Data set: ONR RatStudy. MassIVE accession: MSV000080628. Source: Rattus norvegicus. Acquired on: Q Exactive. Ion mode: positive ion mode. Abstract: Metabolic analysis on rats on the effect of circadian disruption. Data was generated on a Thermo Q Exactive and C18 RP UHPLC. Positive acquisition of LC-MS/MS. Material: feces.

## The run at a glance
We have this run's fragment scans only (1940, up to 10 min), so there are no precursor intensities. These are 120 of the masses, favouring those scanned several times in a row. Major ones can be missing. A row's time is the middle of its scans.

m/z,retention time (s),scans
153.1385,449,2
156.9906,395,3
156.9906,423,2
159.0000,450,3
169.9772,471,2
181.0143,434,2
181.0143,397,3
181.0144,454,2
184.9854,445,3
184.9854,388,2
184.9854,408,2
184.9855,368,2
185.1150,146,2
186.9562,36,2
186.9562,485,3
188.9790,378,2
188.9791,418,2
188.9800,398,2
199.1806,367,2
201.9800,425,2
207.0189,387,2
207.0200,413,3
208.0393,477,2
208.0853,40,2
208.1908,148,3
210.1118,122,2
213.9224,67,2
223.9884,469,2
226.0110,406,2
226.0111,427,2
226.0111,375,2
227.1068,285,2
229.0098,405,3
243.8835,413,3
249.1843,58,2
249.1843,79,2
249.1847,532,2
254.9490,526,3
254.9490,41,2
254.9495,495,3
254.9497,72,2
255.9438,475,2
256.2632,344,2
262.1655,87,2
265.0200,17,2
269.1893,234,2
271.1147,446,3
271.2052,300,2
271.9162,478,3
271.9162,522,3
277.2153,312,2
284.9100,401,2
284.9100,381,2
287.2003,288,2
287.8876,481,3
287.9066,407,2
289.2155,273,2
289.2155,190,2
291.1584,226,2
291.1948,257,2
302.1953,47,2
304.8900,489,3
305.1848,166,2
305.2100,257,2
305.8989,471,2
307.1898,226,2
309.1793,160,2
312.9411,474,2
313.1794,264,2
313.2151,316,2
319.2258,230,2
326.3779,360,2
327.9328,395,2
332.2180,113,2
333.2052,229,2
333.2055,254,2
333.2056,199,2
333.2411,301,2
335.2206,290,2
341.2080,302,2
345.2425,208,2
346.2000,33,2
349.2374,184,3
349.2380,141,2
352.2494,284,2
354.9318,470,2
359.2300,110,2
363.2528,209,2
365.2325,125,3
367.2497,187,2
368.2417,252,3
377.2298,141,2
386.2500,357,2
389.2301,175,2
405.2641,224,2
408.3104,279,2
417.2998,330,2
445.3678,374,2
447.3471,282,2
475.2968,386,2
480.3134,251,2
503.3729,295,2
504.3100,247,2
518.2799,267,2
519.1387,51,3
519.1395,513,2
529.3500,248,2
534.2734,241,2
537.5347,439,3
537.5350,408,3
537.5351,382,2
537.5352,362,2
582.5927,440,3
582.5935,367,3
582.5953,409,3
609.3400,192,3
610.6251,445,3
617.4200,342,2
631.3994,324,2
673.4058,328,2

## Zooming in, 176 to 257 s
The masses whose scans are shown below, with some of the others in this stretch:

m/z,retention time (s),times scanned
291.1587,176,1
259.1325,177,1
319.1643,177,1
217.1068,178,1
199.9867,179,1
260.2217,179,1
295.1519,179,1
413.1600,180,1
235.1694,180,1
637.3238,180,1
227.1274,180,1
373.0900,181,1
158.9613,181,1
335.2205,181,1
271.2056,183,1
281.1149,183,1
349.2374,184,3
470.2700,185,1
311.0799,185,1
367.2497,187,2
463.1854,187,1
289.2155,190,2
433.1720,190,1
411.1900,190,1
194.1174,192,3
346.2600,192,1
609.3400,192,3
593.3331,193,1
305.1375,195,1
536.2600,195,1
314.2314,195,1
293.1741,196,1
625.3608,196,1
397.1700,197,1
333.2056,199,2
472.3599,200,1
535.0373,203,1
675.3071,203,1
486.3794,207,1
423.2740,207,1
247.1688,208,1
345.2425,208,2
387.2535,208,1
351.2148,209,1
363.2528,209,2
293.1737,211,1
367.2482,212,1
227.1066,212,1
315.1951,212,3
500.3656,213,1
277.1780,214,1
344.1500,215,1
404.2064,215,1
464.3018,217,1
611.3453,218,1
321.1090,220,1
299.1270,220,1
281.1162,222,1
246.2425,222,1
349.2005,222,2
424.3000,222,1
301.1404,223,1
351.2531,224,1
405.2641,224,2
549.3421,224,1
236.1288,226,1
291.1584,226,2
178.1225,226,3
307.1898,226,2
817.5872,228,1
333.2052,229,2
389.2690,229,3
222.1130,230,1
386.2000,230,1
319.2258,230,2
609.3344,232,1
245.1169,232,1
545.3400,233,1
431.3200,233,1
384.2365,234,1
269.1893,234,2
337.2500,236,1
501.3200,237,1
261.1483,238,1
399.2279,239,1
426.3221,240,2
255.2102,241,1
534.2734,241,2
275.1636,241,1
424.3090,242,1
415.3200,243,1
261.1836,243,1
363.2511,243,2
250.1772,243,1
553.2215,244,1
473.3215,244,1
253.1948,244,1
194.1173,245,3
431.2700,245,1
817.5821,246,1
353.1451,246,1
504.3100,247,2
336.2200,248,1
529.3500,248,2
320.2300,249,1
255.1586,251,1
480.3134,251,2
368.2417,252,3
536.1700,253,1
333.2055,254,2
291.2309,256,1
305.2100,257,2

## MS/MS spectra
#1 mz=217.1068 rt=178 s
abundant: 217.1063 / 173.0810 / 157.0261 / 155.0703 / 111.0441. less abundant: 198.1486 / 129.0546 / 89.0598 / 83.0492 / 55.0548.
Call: Tentatively Lactone G (AA-DEG), O=C1CCCCC(=O)OCCOCCO1 or a related isomer (C10H16O5, [M+H]+). Estimated probability 0.60.
Fragment ions:
m/z 217.1063 precursor
m/z 173.0810 C8H13O4+ (C2H4O lost)
m/z 155.0703 C8H11O3+ (C2H6O2 lost)
m/z 129.0546 C6H9O3+ (C4H8O2 lost)
m/z 111.0441 C6H7O2+ (C4H10O3 lost)
m/z 89.0598 C4H9O2+ (C6H8O3 lost)
m/z 83.0492 C5H7O+ (C5H10O4 lost)
m/z 55.0548 C4H7+ (C6H10O5 lost)
Chance of each structure for C10H16O5 [M+H]+:
Lactone G (AA-DEG), O=C1CCCCC(=O)OCCOCCO1: 48%
none of these: 52%

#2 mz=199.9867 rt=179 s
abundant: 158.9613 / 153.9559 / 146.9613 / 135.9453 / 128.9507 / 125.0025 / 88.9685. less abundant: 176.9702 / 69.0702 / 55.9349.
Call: Reads as inorganic or metal-containing ion. Estimated probability 0.80.

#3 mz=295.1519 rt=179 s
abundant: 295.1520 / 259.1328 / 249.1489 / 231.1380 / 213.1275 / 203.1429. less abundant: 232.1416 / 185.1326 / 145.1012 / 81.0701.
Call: Best ion formula, uncertain: C16H23O5+. Another ion of the same compound would help confirm this. Estimated probability 0.74.
Fragment ions:
m/z 295.1520 precursor
m/z 259.1328 C16H19O3+ (2 H2O lost)
m/z 249.1489 C15H21O3+ (CH2O2 lost)
m/z 231.1380 C15H19O2+ (CH2O2 + H2O lost)
m/z 213.1275 C15H17O+
m/z 203.1429 C14H19O+ (C2H4O4 lost)
m/z 185.1326 C14H17+ (C2H6O5 lost)
m/z 145.1012 C11H13+ (C5H10O5 lost)
m/z 81.0701 C6H9+

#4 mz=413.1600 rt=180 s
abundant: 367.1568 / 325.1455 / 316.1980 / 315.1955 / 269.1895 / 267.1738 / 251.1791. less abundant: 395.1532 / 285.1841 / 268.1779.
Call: Best ion formula, uncertain: C20H29O7S+. Estimated probability 0.76.
Fragment ions:
m/z 395.1532 C20H27O6S+ (H2O lost)
m/z 367.1568 C19H27O5S+ (CH2O2 lost)
m/z 315.1955 C20H27O3+ (H2O4S lost)
m/z 285.1841 C19H25O2+ (CH4O5S lost)
m/z 269.1895 C19H25O+ (CH4O6S lost)
m/z 267.1738 C19H23O+
m/z 251.1791 C19H23+

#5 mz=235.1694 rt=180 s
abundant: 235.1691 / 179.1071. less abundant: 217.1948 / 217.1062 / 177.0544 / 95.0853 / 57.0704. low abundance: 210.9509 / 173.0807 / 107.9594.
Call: Likely formula C15H22O2 ([M+H]+, ion C15H23O2+). Estimated probability 0.87.
Fragment ions:
m/z 235.1691 precursor
m/z 179.1071 C11H15O2+ (C4H8 lost)
m/z 95.0853 C7H11+ (C8H12O2 lost)
m/z 57.0704 C4H9+ (C11H14O2 lost)
Chance of each structure for C15H22O2 [M+H]+:
3,5-Ditert-butyl-4-hydroxybenzaldehyde, CC(C)(C)c1cc(C=O)cc(C(C)(C)C)c1O: 23%
3,5-Di-tert-butylsalicylaldehyde, CC(C)(C)c1cc(C=O)c(O)c(C(C)(C)C)c1: 21%
3,5-Di-tert-butylbenzoic acid, CC(C)(C)c1cc(C(=O)O)cc(C(C)(C)C)c1: 3%
none of these: 53%

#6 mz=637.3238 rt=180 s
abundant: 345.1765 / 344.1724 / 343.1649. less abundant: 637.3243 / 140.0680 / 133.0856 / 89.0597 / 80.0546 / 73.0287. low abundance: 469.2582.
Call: Likely formula C17H22N2O4 ([2M+H]+, ion C34H45N4O8+). Another ion of the same compound would help confirm this. Estimated probability 0.79.
Fragment ions:
m/z 637.3243 precursor
m/z 343.1649 C19H23N2O4+
m/z 73.0287 C3H5O2+

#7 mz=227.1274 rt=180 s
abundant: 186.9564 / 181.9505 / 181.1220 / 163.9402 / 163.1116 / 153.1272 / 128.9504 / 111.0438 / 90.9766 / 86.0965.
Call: Losses from the precursor: CH2O2 to 181.1220, CH2O2 + H2O to 163.1116, C2H2O3 to 153.1272. By mass alone: 86.0965 C5H12N+.

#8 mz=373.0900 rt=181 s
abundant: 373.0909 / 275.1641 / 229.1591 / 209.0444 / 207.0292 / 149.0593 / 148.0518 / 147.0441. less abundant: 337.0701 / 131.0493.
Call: Tentatively COc1c2c(cc3ccc(=O)oc13)OC(c1ccc(O)c(O)c1)C(CO)O2 or a related isomer (C19H16O8, [M+H]+). Estimated probability 0.51. Class: Coumarinolignans.
Fragment ions:
m/z 373.0909 precursor
m/z 337.0701 C19H13O6+ (2 H2O lost)
m/z 209.0444 C10H9O5+ (C9H8O3 lost)
m/z 207.0292 C10H7O5+ (C9H10O3 lost)
m/z 149.0593 C9H9O2+
m/z 148.0518 C9H8O2+•
m/z 147.0441 C9H7O2+
m/z 131.0493 C9H7O+
Chance of each structure for C19H16O8 [M+H]+:
COc1c2c(cc3ccc(=O)oc13)OC(c1ccc(O)c(O)c1)C(CO)O2: 12%
COc1cc2ccc(=O)oc2c2c1OC(c1ccc(O)c(O)c1)C(CO)O2 (in silico): 5%
COc1cc2ccc(=O)oc2c2c1OC(CO)C(c1ccc(O)c(O)c1)O2 (in silico): 4%
none of these: 79%

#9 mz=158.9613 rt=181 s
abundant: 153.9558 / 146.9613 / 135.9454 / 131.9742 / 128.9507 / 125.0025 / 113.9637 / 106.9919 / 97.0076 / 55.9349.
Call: Reads as salt cluster ion. Estimated probability 0.80.

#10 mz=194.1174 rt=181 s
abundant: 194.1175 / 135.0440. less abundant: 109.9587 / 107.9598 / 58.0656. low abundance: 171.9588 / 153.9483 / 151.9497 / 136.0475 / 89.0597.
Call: Likely formula C11H15NO2 ([M+H]+, ion C11H16NO2+). Estimated probability 0.90. Class: Benzene and substituted derivatives.
Fragment ions:
m/z 194.1175 precursor
m/z 135.0440 C8H7O2+ (C3H9N lost)
m/z 58.0656 C3H8N+ (C8H8O2 lost)

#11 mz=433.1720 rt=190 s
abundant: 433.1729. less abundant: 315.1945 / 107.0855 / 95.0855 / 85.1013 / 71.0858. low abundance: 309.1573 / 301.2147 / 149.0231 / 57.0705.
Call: Tentatively COc1cc(C=CC(=O)NCCCCNC(=O)C=Cc2ccc(O)cc2)ccc1O (C23H26N2O5, [M+Na]+). Estimated probability 0.66. Class: Cinnamic acids and derivatives. Another ion of the same compound would help confirm this.
Fragment ions:
m/z 433.1729 precursor
m/z 315.1945 C21H26NNa+•
m/z 309.1573 C17H22N2NaO2+ (C6H4O3 lost)
m/z 149.0231 C8H5O3+
m/z 107.0855 C8H11+
m/z 95.0855 C7H11+
m/z 85.1013 C6H13+
m/z 71.0858 C5H11+
m/z 57.0705 C4H9+

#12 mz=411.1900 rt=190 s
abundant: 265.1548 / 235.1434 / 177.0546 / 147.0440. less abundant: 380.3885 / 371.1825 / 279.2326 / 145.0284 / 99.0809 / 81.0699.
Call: Appears at about the same time as scan 11, and the two masses fit one molecule, C23H26N2O5, as [M+Na]+ there and [M+H]+ here. Tentatively COc1cc(C=CC(=O)NCCCCNC(=O)C=Cc2ccc(O)cc2)ccc1O (C23H26N2O5, [M+H]+). Estimated probability 0.67. Class: Cinnamic acids and derivatives.
Fragment ions:
m/z 265.1548 C14H21N2O3+ (C9H6O2 lost)
m/z 235.1434 C13H19N2O2+ (C10H8O3 lost)
m/z 177.0546 C10H9O3+
m/z 147.0440 C9H7O2+
m/z 145.0284 C9H5O2+
m/z 99.0809 C6H11O+
m/z 81.0699 C6H9+
Chance of each structure for C23H26N2O5 [M+H]+:
COc1cc(C=CC(=O)NCCCCNC(=O)C=Cc2ccc(O)cc2)ccc1O: 67%
Coumaroyl feruloylputrescine, COc1cc(C=CC(=O)N(CCCCN)C(=O)C=Cc2ccc(O)cc2)ccc1O: 4%
none of these: 29%

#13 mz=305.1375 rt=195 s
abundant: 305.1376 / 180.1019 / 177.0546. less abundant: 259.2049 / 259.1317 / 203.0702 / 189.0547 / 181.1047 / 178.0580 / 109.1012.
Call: Best ion formula, uncertain: C15H22NaO5+. Another ion of the same compound would help confirm this.

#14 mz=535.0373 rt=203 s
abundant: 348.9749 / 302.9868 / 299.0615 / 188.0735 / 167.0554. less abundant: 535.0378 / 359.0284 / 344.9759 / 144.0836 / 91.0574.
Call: No confident match or formula.

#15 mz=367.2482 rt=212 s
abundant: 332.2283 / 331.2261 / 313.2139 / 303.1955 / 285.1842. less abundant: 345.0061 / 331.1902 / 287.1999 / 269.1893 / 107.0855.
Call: Likely formula C21H34O5 ([M+H]+, ion C21H35O5+). Estimated probability 0.99.
Fragment ions:
m/z 331.2261 C21H31O3+ (2 H2O lost)
m/z 303.1955 C19H27O3+
m/z 287.1999 C19H27O2+
m/z 285.1842 C19H25O2+
m/z 269.1893 C19H25O+
m/z 107.0855 C8H11+
Chance of each structure for C21H34O5 [M+H]+:
Cortolone, CC12CCC(O)CC1CCC1C2C(=O)CC2(C)C1CCC2(O)C(O)CO: 36%
15-cyclohexyl pentanor Prostaglandin F2-alpha, O=C(O)CCCC=CCC1C(O)CC(O)C1C=CC(O)C1CCCCC1: 6%
CC(=O)C1(O)CCC2C3CC(O)C4CC(O)CCC4(C)C3C(O)CC21C (in silico): 3%
none of these: 55%

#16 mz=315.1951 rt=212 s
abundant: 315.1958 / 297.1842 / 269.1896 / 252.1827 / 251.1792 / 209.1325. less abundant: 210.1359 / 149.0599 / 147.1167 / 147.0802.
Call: The ion is C20H27O3+. Estimated probability 1.00.
Fragment ions:
m/z 315.1958 precursor
m/z 297.1842 C20H25O2+ (H2O lost)
m/z 269.1896 C19H25O+ (CH2O2 lost)
m/z 251.1792 C19H23+ (CH2O2 + H2O lost)
m/z 209.1325 C16H17+ (C4H10O3 lost)
m/z 149.0599 C9H9O2+ (C11H18O lost)
m/z 147.1167 C11H15+ (C9H12O3 lost)
m/z 147.0802 C10H11O+ (C10H16O2 lost)

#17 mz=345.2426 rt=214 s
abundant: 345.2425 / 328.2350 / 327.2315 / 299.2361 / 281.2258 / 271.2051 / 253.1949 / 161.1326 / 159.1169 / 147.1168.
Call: The ion is C22H33O3+. Estimated probability 1.00.
Fragment ions:
m/z 345.2425 precursor
m/z 327.2315 C22H31O2+ (H2O lost)
m/z 299.2361 C21H31O+ (CH2O2 lost)
m/z 281.2258 C21H29+ (CH2O2 + H2O lost)
m/z 271.2051 C19H27O+ (C3H6O2 lost)
m/z 253.1949 C19H25+ (C3H8O3 lost)
m/z 161.1326 C12H17+ (C10H16O3 lost)
m/z 159.1169 C12H15+ (C10H18O3 lost)
m/z 147.1168 C11H15+ (C11H18O3 lost)

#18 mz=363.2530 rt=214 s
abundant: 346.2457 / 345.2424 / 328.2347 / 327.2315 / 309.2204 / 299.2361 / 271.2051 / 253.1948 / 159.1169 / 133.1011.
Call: Likely formula C22H34O4 ([M+H]+, ion C22H35O4+). Estimated probability 0.84. Class: Steroids and steroid derivatives.
Fragment ions:
m/z 345.2424 C22H33O3+ (H2O lost)
m/z 327.2315 C22H31O2+ (2 H2O lost)
m/z 309.2204 C22H29O+ (3 H2O lost)
m/z 299.2361 C21H31O+ (CH2O2 + H2O lost)
m/z 271.2051 C19H27O+ (C3H8O3 lost)
m/z 253.1948 C19H25+
m/z 159.1169 C12H15+
m/z 133.1011 C10H13+
Chance of each structure:
Dinorhyocholic acid, CC(C(=O)O)C1CCC2C3C(O)C(O)C4CC(O)CCC4(C)C3CCC12C as [M+H-H2O]+: 12%
CC1C(=O)OC2CC3C4CCC5CC(O)C(O)CC5(C)C4CCC3(C)C21 as [M+H]+: 9%
CC(C(=O)O)C1CCC2C3CCC4CC(O)CCC4(C)C3C(=O)CC12C as [M+H]+: 8%
Dinoravicholic acid, CC(C(=O)O)C1C(O)CC2C3C(O)CC4CC(O)CCC4(C)C3CCC21C as [M+H-H2O]+: 7%
none of these: 64%

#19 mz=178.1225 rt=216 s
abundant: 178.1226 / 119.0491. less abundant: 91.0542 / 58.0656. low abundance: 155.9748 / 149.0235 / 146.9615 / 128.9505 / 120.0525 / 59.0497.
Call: The ion is C11H16NO+. Estimated probability 1.00.
Fragment ions:
m/z 178.1226 precursor
m/z 119.0491 C8H7O+ (C3H9N lost)
m/z 91.0542 C7H7+ (C4H9NO lost)
m/z 59.0497 C3H7O+ (C8H9N lost)
m/z 58.0656 C3H8N+ (C8H8O lost)
Chance of each structure for C11H16NO [M]+:
(3-formylphenyl)methyl-trimethylazanium, C[N+](C)(C)Cc1cccc(C=O)c1: 31%
(2-formylphenyl)methyl-trimethylazanium, C[N+](C)(C)Cc1ccccc1C=O: 27%
trimethyl(phenacyl)azanium, C[N+](C)(C)CC(=O)c1ccccc1: 16%
(4-formylphenyl)methyl-trimethylazanium, C[N+](C)(C)Cc1ccc(C=O)cc1: 4%
none of these: 22%

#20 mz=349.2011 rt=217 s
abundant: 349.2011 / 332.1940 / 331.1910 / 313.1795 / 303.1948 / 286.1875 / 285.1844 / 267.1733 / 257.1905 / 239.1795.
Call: Likely formula C20H28O5 ([M+H]+, ion C20H29O5+). Estimated probability 0.93.
Fragment ions:
m/z 349.2011 precursor
m/z 331.1910 C20H27O4+ (H2O lost)
m/z 313.1795 C20H25O3+ (2 H2O lost)
m/z 303.1948 C19H27O3+ (CH2O2 lost)
m/z 285.1844 C19H25O2+ (CH2O2 + H2O lost)
m/z 267.1733 C19H23O+
m/z 257.1905 C18H25O+ (C2H4O4 lost)
m/z 239.1795 C18H23+ (C2H6O5 lost)

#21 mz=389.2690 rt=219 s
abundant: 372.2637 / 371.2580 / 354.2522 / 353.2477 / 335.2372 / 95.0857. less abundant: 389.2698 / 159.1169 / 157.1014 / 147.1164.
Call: The ion is C24H37O4+. Estimated probability 1.00.
Fragment ions:
m/z 389.2698 precursor
m/z 371.2580 C24H35O3+ (H2O lost)
m/z 353.2477 C24H33O2+ (2 H2O lost)
m/z 335.2372 C24H31O+ (3 H2O lost)
m/z 159.1169 C12H15+
m/z 157.1014 C12H13+
m/z 147.1164 C11H15+
m/z 95.0857 C7H11+

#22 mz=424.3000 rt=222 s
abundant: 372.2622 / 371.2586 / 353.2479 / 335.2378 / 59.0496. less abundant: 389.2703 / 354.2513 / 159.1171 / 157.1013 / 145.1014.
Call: By mass alone: 159.1171 C12H15+, 157.1013 C12H13+, 145.1014 C11H13+, 59.0496 C3H7O+.

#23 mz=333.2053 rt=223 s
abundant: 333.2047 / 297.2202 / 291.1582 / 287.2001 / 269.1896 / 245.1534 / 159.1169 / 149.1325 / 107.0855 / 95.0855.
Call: The ion is C20H29O4+. Estimated probability 1.00.
Fragment ions:
m/z 333.2047 precursor
m/z 291.1582 C17H23O4+ (C3H6 lost)
m/z 287.2001 C19H27O2+ (CH2O2 lost)
m/z 269.1896 C19H25O+ (CH2O2 + H2O lost)
m/z 245.1534 C16H21O2+ (C4H8O2 lost)
m/z 159.1169 C12H15+ (C8H14O4 lost)
m/z 149.1325 C11H17+ (C9H12O4 lost)
m/z 107.0855 C8H11+
m/z 95.0855 C7H11+

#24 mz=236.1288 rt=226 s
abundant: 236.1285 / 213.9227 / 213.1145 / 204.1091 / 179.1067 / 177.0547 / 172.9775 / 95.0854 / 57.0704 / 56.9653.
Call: Losses from the precursor: C3H9N to 177.0547. By mass alone: 95.0854 C7H11+, 57.0704 C4H9+.

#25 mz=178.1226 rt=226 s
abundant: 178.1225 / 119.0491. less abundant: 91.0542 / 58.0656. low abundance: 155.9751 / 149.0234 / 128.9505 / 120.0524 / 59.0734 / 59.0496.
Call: The ion is C11H16NO+. Estimated probability 1.00. Class: Benzene and substituted derivatives.
Fragment ions:
m/z 178.1225 precursor
m/z 119.0491 C8H7O+ (C3H9N lost)
m/z 91.0542 C7H7+ (C4H9NO lost)
m/z 59.0496 C3H7O+ (C8H9N lost)
m/z 58.0656 C3H8N+ (C8H8O lost)
Chance of each structure for C11H16NO [M]+:
(3-formylphenyl)methyl-trimethylazanium, C[N+](C)(C)Cc1cccc(C=O)c1: 16%
(2-formylphenyl)methyl-trimethylazanium, C[N+](C)(C)Cc1ccccc1C=O: 16%
trimethyl(phenacyl)azanium, C[N+](C)(C)CC(=O)c1ccccc1: 16%
(4-formylphenyl)methyl-trimethylazanium, C[N+](C)(C)Cc1ccc(C=O)cc1: 4%
none of these: 48%

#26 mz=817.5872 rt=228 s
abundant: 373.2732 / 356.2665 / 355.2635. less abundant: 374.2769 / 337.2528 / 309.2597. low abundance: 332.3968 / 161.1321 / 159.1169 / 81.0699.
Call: The ion is C48H81O10+. Estimated probability 1.00. Class: Steroids and steroid derivatives.
Fragment ions:
m/z 373.2732 C24H37O3+
m/z 355.2635 C24H35O2+
m/z 337.2528 C24H33O+
m/z 309.2597 C23H33+
m/z 161.1321 C12H17+
m/z 159.1169 C12H15+
m/z 81.0699 C6H9+

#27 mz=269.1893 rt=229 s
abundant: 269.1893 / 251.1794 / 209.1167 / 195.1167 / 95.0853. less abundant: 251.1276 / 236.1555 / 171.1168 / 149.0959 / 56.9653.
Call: Best ion formula, uncertain: C19H25O+. Estimated probability 0.54.
Fragment ions:
m/z 269.1893 precursor
m/z 251.1794 C19H23+ (H2O lost)
m/z 236.1555 C18H20+•
m/z 195.1167 C15H15+ (C4H10O lost)
m/z 171.1168 C13H15+ (C6H10O lost)
m/z 149.0959 C10H13O+ (C9H12 lost)
m/z 95.0853 C7H11+ (C12H14O lost)

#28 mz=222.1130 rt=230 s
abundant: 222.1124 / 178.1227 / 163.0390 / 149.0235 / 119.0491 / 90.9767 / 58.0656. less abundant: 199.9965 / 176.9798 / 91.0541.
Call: The ion is C12H16NO3+. Estimated probability 1.00.
Fragment ions:
m/z 222.1124 precursor
m/z 178.1227 C11H16NO+ (CO2 lost)
m/z 163.0390 C9H7O3+ (C3H9N lost)
m/z 149.0235 C8H5O3+ (C4H11N lost)
m/z 119.0491 C8H7O+ (C4H9NO2 lost)
m/z 91.0541 C7H7+ (C5H9NO3 lost)
m/z 58.0656 C3H8N+ (C9H8O3 lost)
Chance of each structure for C12H16NO3 [M]+:
C[N+](C)(C)CC(=O)c1ccc(C(=O)O)cc1 (in silico): 9%
C[N+](C)(C)C(C(=O)O)C(=O)c1ccccc1 (in silico): 7%
none of these: 84%

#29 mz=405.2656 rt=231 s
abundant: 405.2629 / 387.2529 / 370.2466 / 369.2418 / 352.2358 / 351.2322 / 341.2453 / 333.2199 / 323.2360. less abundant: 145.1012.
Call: C24H36O5, [M+H]+: 3a-7,12-diketo-cholanic-acid or an isomer (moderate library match). CC(CCC(=O)O)C1CCC2C3C(=O)CC4CC(O)CCC4(C)C3CC(=O)C12C Could also be CC(CCC(=O)O)C1CCC2C3C(=O)C(=O)C4CC(O)CCC4(C)C3CCC12C.
Fragment ions:
m/z 405.2629 precursor
m/z 387.2529 C24H35O4+ (H2O lost)
m/z 369.2418 C24H33O3+ (2 H2O lost)
m/z 351.2322 C24H31O2+ (3 H2O lost)
m/z 341.2453 C23H33O2+ (CH2O2 + H2O lost)
m/z 333.2199 C24H29O+
m/z 323.2360 C23H31O+

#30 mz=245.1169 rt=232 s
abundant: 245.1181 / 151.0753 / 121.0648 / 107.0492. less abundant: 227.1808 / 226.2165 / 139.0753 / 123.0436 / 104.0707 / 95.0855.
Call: [M+H]+ of C15H16O3; probably Batatasin IV, COc1cc(O)cc(CCc2ccccc2O)c1 or a near isomer. Estimated probability 0.80. Class: Stilbenes.
Fragment ions:
m/z 245.1181 precursor
m/z 151.0753 C9H11O2+ (C6H6O lost)
m/z 139.0753 C8H11O2+ (C7H6O lost)
m/z 123.0436 C7H7O2+ (C8H10O lost)
m/z 121.0648 C8H9O+ (C7H8O2 lost)
m/z 107.0492 C7H7O+ (C8H10O2 lost)
m/z 95.0855 C7H11+ (C8H6O3 lost)
Chance of each structure for C15H16O3 [M+H]+:
Batatasin IV, COc1cc(O)cc(CCc2ccccc2O)c1: 39%
COc1cc(O)cc(CCc2ccc(O)cc2)c1: 23%
batatasin III, COc1cc(O)cc(CCc2cccc(O)c2)c1: 9%
none of these: 29%

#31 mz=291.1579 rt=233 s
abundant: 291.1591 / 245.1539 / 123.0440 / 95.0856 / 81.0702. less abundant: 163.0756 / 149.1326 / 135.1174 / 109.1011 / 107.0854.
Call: Best ion formula, uncertain: C17H23O4+. Estimated probability 0.80.
Fragment ions:
m/z 291.1591 precursor
m/z 245.1539 C16H21O2+ (CH2O2 lost)
m/z 163.0756 C10H11O2+ (C7H12O2 lost)
m/z 149.1326 C11H17+ (C6H6O4 lost)
m/z 135.1174 C10H15+ (C7H8O4 lost)
m/z 123.0440 C7H7O2+ (C10H16O2 lost)
m/z 109.1011 C8H13+ (C9H10O4 lost)
m/z 107.0854 C8H11+ (C9H12O4 lost)
m/z 95.0856 C7H11+ (C10H12O4 lost)
m/z 81.0702 C6H9+

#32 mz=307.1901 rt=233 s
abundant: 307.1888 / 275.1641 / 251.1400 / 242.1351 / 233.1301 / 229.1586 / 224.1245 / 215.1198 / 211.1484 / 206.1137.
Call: The ion is C18H27O4+. A better scan would help confirm this. Estimated probability 0.96.
Fragment ions:
m/z 307.1888 precursor
m/z 275.1641 C17H23O3+ (CH4O lost)
m/z 229.1586 C16H21O+ (C2H6O3 lost)
m/z 211.1484 C16H19+

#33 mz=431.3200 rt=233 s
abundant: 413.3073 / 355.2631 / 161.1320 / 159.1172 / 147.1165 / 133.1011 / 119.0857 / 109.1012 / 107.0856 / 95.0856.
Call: By mass alone: 161.1320 C12H17+, 159.1172 C12H15+, 147.1165 C11H15+, 133.1011 C10H13+, 119.0857 C9H11+, 109.1012 C8H13+, 107.0856 C8H11+, 95.0856 C7H11+.

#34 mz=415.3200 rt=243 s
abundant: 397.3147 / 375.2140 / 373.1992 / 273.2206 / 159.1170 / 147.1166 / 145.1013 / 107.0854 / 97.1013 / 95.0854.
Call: The ion is C27H43O3+. Estimated probability 1.00. Class: Steroids and steroid derivatives.
Fragment ions:
m/z 273.2206 C19H29O+ (C8H14O2 lost)
m/z 159.1170 C12H15+
m/z 147.1166 C11H15+
m/z 145.1013 C11H13+
m/z 107.0854 C8H11+
m/z 97.1013 C7H13+
m/z 95.0854 C7H11+
Chance of each structure for C27H46O5 [M+H-2H2O]+:
trihydroxycholestanoic acid, CC(CCCC(C)C1CCC2C3C(O)CC4CC(O)CCC4(C)C3CC(O)C12C)C(=O)O: 14%
none of these: 86%

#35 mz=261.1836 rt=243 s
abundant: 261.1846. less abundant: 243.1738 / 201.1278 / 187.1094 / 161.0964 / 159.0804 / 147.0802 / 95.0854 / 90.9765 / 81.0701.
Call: Best ion formula, uncertain: C17H25O2+. Estimated probability 0.89.
Fragment ions:
m/z 261.1846 precursor
m/z 243.1738 C17H23O+ (H2O lost)
m/z 201.1278 C14H17O+ (C3H8O lost)
m/z 161.0964 C11H13O+ (C6H12O lost)
m/z 159.0804 C11H11O+ (C6H14O lost)
m/z 147.0802 C10H11O+ (C7H14O lost)
m/z 95.0854 C7H11+ (C10H14O2 lost)
m/z 81.0701 C6H9+ (C11H16O2 lost)
Chance of each structure for C17H24O2 [M+H]+:
CC1(CO)CCCC2(C)C3=CC(=O)CCC3=CCC12: 14%
CC1(C)C(O)CCC2(C)C3CCC(=O)C=C3C=CC12: 6%
none of these: 80%

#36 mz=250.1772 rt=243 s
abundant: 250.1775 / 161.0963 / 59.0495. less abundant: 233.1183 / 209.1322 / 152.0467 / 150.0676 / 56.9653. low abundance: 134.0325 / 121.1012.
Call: The ion is C13H25NNaO2+. Another ion of the same compound would help confirm this.

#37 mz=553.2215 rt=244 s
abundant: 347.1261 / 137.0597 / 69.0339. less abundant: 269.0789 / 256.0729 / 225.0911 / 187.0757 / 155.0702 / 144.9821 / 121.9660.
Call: Formula candidates: C34H33O7+, score 0.30.

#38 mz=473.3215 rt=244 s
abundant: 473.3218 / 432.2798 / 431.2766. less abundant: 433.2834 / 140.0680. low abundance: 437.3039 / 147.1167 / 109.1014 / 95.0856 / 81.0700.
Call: Best ion formula, uncertain: C27H46NaO5+. A better scan would help confirm this. Estimated probability 0.70.
Fragment ions:
m/z 473.3218 precursor
m/z 431.2766 C24H40NaO5+ (C3H6 lost)

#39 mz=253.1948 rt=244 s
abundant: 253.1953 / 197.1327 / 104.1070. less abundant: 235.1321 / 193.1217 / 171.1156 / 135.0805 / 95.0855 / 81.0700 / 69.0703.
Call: Best ion formula, uncertain: C19H25+. Estimated probability 0.55.
Fragment ions:
m/z 253.1953 precursor
m/z 197.1327 C15H17+ (C4H8 lost)
m/z 171.1156 C13H15+ (C6H10 lost)
m/z 95.0855 C7H11+ (C12H14 lost)
m/z 81.0700 C6H9+ (C13H16 lost)
m/z 69.0703 C5H9+ (C14H16 lost)

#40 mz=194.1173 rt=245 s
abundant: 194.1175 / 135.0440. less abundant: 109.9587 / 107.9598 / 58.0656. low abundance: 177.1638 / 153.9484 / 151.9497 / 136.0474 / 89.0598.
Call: Likely formula C11H15NO2 ([M+H]+, ion C11H16NO2+). Estimated probability 0.90. Class: Benzene and substituted derivatives.
Fragment ions:
m/z 194.1175 precursor
m/z 135.0440 C8H7O2+ (C3H9N lost)
m/z 58.0656 C3H8N+ (C8H8O2 lost)

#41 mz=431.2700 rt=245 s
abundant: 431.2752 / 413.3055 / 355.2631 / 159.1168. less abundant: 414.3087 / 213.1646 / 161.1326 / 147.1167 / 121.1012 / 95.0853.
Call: By mass alone: 161.1326 C12H17+, 159.1168 C12H15+, 147.1167 C11H15+, 121.1012 C9H13+, 95.0853 C7H11+.

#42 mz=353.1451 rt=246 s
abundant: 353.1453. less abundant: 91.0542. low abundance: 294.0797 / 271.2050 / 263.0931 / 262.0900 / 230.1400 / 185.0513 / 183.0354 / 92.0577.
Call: [M]+ of C25H22P: Benzyltriphenylphosphonium, c1ccc(C[P+](c2ccccc2)(c2ccccc2)c2ccccc2)cc1.

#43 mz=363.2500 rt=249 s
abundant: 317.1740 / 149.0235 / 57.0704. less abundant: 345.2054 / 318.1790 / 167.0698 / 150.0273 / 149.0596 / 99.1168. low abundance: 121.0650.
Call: Tentatively Diheptyl phthalate, CCCCCCCOC(=O)c1ccccc1C(=O)OCCCCCCC or a related isomer (C22H34O4, [M+H]+). Estimated probability 0.61. Class: Benzene and substituted derivatives.
Fragment ions:
m/z 167.0698 C9H11O3+ (C13H24O lost)
m/z 149.0596 C9H9O2+
m/z 149.0235 C8H5O3+
m/z 121.0650 C8H9O+
m/z 99.1168 C7H15+
m/z 57.0704 C4H9+

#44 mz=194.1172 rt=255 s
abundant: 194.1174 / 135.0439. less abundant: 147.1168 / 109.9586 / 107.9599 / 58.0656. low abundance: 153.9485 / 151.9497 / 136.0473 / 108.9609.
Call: Likely formula C11H15NO2 ([M+H]+, ion C11H16NO2+). Estimated probability 0.89. Class: Benzene and substituted derivatives.
Fragment ions:
m/z 194.1174 precursor
m/z 135.0439 C8H7O2+ (C3H9N lost)
m/z 58.0656 C3H8N+ (C8H8O2 lost)

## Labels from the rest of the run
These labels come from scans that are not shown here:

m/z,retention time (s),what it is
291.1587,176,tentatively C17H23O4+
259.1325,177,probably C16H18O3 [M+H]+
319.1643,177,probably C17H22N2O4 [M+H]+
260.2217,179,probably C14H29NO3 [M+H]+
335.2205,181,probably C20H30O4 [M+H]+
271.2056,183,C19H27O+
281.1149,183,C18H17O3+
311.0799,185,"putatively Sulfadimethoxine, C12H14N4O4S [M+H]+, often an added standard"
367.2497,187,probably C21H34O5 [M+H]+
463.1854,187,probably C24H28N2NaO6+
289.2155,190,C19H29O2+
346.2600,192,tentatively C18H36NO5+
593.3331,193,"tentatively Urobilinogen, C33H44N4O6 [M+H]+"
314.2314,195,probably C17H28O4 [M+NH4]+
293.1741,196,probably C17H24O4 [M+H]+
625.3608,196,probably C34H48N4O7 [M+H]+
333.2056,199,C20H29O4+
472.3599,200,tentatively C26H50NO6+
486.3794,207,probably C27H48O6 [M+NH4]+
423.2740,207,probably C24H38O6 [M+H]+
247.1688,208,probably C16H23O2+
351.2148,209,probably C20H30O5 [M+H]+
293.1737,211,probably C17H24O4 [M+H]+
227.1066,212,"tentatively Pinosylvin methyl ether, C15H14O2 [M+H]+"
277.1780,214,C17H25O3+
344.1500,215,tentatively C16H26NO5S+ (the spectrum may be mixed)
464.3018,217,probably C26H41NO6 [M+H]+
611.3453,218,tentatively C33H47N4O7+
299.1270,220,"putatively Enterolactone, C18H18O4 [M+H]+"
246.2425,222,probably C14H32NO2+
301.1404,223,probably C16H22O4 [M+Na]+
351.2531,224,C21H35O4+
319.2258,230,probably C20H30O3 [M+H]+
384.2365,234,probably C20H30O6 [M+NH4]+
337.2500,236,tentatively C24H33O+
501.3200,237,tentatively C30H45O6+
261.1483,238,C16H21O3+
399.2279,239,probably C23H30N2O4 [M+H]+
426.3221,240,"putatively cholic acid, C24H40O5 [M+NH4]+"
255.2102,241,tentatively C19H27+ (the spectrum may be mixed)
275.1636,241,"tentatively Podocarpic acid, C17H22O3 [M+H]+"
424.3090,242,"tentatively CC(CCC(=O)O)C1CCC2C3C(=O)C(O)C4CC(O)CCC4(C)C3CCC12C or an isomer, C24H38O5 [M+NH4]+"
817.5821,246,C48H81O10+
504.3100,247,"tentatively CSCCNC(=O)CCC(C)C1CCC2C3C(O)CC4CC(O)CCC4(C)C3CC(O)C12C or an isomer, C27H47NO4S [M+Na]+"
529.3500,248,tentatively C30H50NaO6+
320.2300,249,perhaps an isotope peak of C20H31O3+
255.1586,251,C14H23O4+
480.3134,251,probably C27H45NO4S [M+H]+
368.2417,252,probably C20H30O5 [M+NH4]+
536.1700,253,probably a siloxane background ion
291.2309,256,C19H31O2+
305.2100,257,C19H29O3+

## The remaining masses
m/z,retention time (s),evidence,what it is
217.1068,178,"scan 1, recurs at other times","tentatively Lactone G (AA-DEG) or an isomer, C10H16O5 [M+H]+, usually a lab contaminant (perhaps background, or a peak's tail)"
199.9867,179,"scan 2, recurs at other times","probably an inorganic or metal-containing ion (perhaps background, or a peak's tail)"
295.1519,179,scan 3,tentatively C16H23O5+
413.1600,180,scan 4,tentatively C20H29O7S+
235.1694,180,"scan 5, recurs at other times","probably C15H22O2 [M+H]+ (perhaps background, or a peak's tail)"
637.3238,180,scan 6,probably C17H22N2O4 [2M+H]+
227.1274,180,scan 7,not assigned
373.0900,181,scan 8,"tentatively COc1c2c(cc3ccc(=O)oc13)OC(c1ccc(O)c(O)c1)C(CO)O2 or an isomer, C19H16O8 [M+H]+"
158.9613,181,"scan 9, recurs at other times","probably a salt cluster ion (perhaps background, or a peak's tail)"
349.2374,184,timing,probably [M+H-H2O]+ of the molecule that gives 367.2497 (C21H34O5)
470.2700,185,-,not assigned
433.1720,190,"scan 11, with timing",probably [M+Na]+ of the molecule that gives 411.1900 (C23H26N2O5)
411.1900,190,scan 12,"tentatively COc1cc(C=CC(=O)NCCCCNC(=O)C=Cc2ccc(O)cc2)ccc1O, C23H26N2O5 [M+H]+"
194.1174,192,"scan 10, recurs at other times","probably C11H15NO2 [M+H]+ (perhaps background, or a peak's tail)"
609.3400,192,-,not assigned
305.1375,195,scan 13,tentatively C15H22NaO5+
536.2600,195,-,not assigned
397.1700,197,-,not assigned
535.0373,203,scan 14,not assigned
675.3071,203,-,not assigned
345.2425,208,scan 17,C22H33O3+
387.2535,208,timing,probably [M+H-2H2O]+ of the molecule that gives 423.2740 (C24H38O6)
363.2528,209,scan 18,probably C22H34O4 [M+H]+
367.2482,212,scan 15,probably C21H34O5 [M+H]+
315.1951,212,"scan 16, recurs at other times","C20H27O3+ (perhaps background, or a peak's tail)"
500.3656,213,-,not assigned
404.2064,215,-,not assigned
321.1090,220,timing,probably [M+Na]+ of the molecule that gives 299.1270 (putatively Enterolactone)
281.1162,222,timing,probably [M+H-H2O]+ of the molecule that gives 299.1270 (putatively Enterolactone)
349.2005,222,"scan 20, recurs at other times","probably C20H28O5 [M+H]+ (perhaps background, or a peak's tail)"
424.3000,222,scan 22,not assigned
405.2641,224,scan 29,"tentatively 3a-7,12-diketo-cholanic-acid or an isomer, C24H36O5 [M+H]+"
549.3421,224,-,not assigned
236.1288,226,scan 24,not assigned
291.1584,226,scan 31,tentatively C17H23O4+
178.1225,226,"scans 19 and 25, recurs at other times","C11H16NO+ (perhaps background, or a peak's tail)"
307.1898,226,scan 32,probably C18H27O4+
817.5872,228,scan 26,C48H81O10+
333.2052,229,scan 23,C20H29O4+
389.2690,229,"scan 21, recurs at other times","C24H37O4+ (perhaps background, or a peak's tail)"
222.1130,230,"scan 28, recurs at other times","C12H16NO3+ (perhaps background, or a peak's tail)"
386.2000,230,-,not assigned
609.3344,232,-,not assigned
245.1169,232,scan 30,"likely Batatasin IV or an isomer, C15H16O3 [M+H]+"
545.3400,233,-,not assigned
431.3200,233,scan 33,not assigned
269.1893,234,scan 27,tentatively C19H25O+
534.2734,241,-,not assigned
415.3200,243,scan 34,C27H43O3+
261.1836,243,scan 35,tentatively C17H25O2+
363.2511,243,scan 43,"tentatively Diheptyl phthalate or an isomer, C22H34O4 [M+H]+, usually a lab contaminant"
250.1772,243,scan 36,probably C13H25NNaO2+
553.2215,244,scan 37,not assigned
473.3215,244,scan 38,tentatively C27H46NaO5+
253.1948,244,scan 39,tentatively C19H25+
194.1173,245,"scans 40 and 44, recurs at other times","probably C11H15NO2 [M+H]+ (perhaps background, or a peak's tail)"
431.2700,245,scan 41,not assigned
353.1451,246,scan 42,"likely Benzyltriphenylphosphonium, C25H22P [M]+, usually a lab contaminant"
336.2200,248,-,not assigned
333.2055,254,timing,probably [M+H-H2O]+ of the molecule that gives 368.2417 (C20H30O5)

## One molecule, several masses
- At 187 s, 2 masses probably come from one molecule, C21H34O5: 367.2497 [M+H]+ and 349.2374 [M+H-H2O]+.
- At 190 s, 2 masses probably come from one molecule, tentatively COc1cc(C=CC(=O)NCCCCNC(=O)C=Cc2ccc(O)cc2)ccc1O (C23H26N2O5): 411.1900 [M+H]+ and 433.1720 [M+Na]+.
- At 207 s, 2 masses probably come from one molecule, C24H38O6: 423.2740 [M+H]+ and 387.2535 [M+H-2H2O]+.
- At 220 s, 3 masses probably come from one molecule, putatively Enterolactone (C18H18O4): 299.1270 [M+H]+, 321.1090 [M+Na]+ and 281.1162 [M+H-H2O]+.
- At 252 s, 2 masses probably come from one molecule, C20H30O5: 368.2417 [M+NH4]+ and 333.2055 [M+H-H2O]+.